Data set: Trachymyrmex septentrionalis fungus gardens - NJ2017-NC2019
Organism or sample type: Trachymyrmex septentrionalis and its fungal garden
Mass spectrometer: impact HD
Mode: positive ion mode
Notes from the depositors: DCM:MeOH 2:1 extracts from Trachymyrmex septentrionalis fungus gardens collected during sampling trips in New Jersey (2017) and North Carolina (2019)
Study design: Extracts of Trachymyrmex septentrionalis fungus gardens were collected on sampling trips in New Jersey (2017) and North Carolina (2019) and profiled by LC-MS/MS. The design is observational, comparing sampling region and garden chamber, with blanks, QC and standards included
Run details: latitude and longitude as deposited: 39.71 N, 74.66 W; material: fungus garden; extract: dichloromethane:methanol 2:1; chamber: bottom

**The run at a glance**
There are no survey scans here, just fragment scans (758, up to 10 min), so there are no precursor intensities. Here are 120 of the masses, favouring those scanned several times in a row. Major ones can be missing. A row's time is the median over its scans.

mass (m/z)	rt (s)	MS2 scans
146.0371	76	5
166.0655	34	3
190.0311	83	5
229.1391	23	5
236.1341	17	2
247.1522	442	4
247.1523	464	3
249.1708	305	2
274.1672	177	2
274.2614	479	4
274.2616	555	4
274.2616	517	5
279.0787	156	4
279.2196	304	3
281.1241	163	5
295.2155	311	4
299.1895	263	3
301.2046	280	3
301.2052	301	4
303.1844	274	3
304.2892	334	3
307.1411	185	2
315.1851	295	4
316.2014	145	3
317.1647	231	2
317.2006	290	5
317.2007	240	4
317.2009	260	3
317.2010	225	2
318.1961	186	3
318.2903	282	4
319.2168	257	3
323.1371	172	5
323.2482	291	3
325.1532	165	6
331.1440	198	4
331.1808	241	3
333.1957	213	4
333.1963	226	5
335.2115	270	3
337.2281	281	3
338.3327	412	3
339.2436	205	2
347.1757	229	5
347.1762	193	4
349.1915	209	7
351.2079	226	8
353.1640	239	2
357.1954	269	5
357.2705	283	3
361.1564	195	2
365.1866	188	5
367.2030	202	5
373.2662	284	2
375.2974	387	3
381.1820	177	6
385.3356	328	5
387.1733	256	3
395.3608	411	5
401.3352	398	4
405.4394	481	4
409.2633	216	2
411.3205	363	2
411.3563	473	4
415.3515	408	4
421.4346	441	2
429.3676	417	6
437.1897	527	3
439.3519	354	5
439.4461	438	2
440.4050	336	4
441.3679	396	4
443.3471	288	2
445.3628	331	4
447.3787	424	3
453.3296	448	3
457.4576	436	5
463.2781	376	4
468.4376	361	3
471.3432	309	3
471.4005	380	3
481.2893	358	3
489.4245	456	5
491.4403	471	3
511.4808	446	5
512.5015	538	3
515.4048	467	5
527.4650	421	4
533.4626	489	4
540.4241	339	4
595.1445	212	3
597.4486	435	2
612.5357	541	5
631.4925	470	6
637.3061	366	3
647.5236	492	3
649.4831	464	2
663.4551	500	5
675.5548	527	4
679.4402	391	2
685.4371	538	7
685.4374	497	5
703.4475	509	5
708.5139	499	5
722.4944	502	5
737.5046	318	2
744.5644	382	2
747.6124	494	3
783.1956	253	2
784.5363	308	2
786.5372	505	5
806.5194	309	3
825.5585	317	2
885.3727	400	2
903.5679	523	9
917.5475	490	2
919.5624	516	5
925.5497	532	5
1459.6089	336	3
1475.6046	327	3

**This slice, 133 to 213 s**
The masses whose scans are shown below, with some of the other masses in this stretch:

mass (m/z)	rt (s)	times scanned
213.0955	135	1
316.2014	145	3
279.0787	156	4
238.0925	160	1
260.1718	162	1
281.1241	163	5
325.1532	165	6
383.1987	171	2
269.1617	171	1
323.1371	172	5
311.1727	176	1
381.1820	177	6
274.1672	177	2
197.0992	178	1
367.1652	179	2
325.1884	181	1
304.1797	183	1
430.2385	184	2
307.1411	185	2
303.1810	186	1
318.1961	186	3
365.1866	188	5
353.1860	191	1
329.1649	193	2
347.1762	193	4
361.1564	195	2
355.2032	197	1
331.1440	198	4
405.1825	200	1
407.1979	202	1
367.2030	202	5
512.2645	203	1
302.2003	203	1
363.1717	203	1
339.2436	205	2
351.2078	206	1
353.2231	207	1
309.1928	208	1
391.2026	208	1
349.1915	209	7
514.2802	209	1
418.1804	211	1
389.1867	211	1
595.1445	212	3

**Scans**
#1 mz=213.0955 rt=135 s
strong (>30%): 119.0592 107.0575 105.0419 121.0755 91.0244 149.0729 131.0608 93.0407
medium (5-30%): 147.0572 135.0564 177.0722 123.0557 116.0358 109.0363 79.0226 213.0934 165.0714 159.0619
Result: No formula scored well. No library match.

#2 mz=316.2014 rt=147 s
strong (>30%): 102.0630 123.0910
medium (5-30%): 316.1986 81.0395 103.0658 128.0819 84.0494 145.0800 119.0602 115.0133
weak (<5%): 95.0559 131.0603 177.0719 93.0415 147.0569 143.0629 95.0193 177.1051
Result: Fragments with one fitting formula: 128.0819 C5H10N3O+, 119.0602 C7H7N2+. No formula scored well. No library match.

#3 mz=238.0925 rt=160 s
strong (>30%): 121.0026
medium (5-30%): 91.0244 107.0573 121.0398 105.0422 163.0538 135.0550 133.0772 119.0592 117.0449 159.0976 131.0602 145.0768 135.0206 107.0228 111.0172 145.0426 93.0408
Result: Fragments with one fitting formula: 135.0550 C7H7N2O+. No formula scored well. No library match.

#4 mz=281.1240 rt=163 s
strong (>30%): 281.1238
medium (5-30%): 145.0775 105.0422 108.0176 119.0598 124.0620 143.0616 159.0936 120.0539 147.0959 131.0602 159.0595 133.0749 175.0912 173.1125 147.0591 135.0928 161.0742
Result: Fragments with one fitting formula: 131.0602 C8H7N2+. No formula scored well. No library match.

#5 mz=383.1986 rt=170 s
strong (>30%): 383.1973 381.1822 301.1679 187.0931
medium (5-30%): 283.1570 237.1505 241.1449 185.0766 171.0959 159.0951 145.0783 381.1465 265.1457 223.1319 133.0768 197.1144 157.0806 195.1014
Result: Best ion formula, uncertain: C22H27N2O4+.

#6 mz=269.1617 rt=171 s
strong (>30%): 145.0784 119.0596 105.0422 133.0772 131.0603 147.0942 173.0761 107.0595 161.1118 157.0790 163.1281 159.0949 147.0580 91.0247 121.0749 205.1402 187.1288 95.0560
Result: Fragments with one fitting formula: 131.0603 C8H7N2+. No formula scored well. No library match.

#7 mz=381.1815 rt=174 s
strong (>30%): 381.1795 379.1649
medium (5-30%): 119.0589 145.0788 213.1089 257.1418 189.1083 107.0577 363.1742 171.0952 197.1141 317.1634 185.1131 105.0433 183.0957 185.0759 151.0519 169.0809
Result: Likely formula C22H24N2O4 ([M+H]+, ion C22H25N2O4+).

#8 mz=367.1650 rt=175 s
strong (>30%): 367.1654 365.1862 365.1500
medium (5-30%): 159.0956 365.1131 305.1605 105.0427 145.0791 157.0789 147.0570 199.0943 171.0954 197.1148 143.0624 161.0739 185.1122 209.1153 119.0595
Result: Best ion formula, uncertain: C21H23N2O4+. A better scan would help confirm this.

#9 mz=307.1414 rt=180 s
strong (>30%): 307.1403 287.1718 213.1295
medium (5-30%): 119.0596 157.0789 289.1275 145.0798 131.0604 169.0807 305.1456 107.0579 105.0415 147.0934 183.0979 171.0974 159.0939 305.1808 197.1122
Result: Fragments with one fitting formula: 131.0604 C8H7N2+. No formula scored well. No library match.

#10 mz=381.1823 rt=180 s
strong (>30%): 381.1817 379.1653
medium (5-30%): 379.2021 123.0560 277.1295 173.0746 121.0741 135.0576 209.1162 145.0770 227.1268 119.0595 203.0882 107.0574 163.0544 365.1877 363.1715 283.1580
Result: Ion formula C22H25N2O4+; adduct and structure open. A better scan would help confirm this.

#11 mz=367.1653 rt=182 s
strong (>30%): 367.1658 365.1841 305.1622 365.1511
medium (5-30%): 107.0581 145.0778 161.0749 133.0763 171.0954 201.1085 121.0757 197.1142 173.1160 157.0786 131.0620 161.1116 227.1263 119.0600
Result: Best ion formula, uncertain: C21H23N2O4+. A better scan would help confirm this.

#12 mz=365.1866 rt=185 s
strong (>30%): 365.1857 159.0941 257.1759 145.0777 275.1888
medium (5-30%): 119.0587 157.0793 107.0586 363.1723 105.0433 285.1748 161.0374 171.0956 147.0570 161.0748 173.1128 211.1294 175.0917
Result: Ion formula C22H25N2O3+; adduct and structure open. A better scan would help confirm this.

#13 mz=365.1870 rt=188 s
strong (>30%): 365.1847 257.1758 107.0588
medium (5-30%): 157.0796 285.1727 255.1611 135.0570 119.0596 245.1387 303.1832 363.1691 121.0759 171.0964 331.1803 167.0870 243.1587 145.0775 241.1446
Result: Ion formula C22H25N2O3+; adduct and structure open. A better scan would help confirm this.

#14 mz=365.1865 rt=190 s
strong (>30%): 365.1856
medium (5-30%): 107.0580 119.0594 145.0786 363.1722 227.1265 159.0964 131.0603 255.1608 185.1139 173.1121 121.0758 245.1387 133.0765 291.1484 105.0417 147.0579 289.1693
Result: Ion formula C22H25N2O3+; adduct and structure open.

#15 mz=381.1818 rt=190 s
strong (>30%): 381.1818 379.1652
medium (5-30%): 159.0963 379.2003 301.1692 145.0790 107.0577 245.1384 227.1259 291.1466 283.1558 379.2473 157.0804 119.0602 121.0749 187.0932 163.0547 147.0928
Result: Likely formula C22H24N2O4 ([M+H]+, ion C22H25N2O4+).

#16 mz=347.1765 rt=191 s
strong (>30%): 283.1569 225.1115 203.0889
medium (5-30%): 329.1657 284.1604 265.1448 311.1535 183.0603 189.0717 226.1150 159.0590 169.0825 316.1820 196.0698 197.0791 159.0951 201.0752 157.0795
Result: Best ion formula, uncertain: C22H23N2O2+. This ion alone may not settle the call.

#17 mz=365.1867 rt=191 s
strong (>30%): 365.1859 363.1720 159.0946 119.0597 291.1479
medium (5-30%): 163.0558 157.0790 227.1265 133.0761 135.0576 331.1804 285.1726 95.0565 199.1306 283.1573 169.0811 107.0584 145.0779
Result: Likely formula C22H24N2O3 ([M+H]+, ion C22H25N2O3+).

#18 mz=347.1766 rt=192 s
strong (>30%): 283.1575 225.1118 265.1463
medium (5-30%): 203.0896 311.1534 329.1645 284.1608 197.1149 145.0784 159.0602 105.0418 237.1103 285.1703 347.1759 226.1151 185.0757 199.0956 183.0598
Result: Best ion formula, uncertain: C22H23N2O2+. This ion alone may not settle the call. Some main peaks are unassigned, so the spectrum may be mixed.

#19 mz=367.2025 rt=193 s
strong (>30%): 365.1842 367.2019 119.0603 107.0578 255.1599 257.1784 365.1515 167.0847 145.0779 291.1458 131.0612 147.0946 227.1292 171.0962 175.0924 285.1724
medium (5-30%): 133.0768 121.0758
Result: Likely formula C22H26N2O3 ([M+H]+, ion C22H27N2O3+).

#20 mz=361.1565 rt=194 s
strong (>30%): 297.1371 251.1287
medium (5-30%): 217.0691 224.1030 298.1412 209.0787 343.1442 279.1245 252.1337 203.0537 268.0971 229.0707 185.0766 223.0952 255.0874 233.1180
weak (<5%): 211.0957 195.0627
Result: Likely formula C19H21FN2O4 ([M+H]+, ion C19H22FN2O4+). A better scan would help confirm this. (p = 0.80).
Structure candidates for C19H21FN2O4 [M+H]+, most likely first: 25% nadifloxacin, CC1CCc2c(N3CCC(O)CC3)c(F)cc3c(=O)c(C(=O)O)cn1c23; 5% CC1C(=O)Cc2c(N3CCC(O)CC3)c(F)cc3c2N1C=CC3C(=O)O; 70% not listed
Annotated peaks: 343.1442: C19H20FN2O3+ (H2O lost); 297.1371: C15H20FNO4+•; 251.1287: C14H19O4+; 211.0957: C11H15O4+; 185.0766: C13H10F+

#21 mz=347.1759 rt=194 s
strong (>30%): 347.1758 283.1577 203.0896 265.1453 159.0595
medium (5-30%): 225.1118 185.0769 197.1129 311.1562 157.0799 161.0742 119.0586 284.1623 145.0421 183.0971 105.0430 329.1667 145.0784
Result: Ion formula C22H23N2O2+; adduct and structure open. This ion alone may not settle the call. Some main peaks are unassigned, so the spectrum may be mixed.

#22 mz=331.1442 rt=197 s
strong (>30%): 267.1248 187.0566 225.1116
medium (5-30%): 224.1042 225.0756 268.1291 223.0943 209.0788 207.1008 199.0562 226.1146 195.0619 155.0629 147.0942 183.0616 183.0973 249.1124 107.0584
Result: No formula scored well. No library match.

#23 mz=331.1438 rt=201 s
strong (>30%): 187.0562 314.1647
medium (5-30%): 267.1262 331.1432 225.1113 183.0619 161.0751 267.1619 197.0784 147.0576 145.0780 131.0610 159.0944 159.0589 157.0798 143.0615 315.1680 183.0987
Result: Neutral losses: CH2O2 + H2O to 267.1262. No formula scored well. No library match.

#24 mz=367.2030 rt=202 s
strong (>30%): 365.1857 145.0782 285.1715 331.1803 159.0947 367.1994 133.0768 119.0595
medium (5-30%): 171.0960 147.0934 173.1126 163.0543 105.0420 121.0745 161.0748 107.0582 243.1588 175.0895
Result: Ion formula C22H27N2O3+; adduct and structure open. A better scan would help confirm this. Some main peaks are unassigned, so the spectrum may be mixed.

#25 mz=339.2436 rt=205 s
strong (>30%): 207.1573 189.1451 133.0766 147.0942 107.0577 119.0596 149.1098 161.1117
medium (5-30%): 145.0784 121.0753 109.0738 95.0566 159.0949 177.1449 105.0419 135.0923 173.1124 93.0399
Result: No formula scored well. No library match.

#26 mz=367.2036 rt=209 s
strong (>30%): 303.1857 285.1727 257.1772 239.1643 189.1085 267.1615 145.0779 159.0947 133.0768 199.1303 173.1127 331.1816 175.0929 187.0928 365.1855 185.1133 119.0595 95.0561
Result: Best ion formula, uncertain: C22H27N2O3+. Some main peaks are unassigned, so the spectrum may be mixed.

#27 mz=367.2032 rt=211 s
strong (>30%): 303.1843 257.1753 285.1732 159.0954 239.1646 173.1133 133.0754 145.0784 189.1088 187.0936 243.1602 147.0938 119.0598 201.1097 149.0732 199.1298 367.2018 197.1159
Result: Best ion formula, uncertain: C22H27N2O3+. Some main peaks are unassigned, so the spectrum may be mixed.

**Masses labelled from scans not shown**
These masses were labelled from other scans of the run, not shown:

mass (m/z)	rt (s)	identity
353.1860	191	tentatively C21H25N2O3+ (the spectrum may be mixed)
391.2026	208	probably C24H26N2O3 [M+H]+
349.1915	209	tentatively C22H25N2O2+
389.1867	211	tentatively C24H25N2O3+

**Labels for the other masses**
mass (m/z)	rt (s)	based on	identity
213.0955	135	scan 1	no label
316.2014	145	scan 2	no label
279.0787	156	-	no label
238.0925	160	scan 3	no label
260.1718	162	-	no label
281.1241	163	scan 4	no label
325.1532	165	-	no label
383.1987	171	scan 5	tentatively C22H27N2O4+
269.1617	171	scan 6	no label
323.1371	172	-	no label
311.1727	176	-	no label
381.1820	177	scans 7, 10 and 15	probably C22H24N2O4 [M+H]+
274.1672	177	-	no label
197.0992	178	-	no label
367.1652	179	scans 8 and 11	tentatively C21H23N2O4+
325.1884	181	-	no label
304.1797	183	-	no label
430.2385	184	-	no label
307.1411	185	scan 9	no label
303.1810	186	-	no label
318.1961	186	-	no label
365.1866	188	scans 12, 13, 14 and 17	probably C22H24N2O3 [M+H]+
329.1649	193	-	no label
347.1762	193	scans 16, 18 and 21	tentatively C22H23N2O2+
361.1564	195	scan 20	probably C19H21FN2O4 [M+H]+
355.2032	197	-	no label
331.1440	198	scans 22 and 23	no label
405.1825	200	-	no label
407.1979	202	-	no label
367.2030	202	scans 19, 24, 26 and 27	probably C22H26N2O3 [M+H]+
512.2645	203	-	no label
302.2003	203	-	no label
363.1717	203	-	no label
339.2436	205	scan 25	no label
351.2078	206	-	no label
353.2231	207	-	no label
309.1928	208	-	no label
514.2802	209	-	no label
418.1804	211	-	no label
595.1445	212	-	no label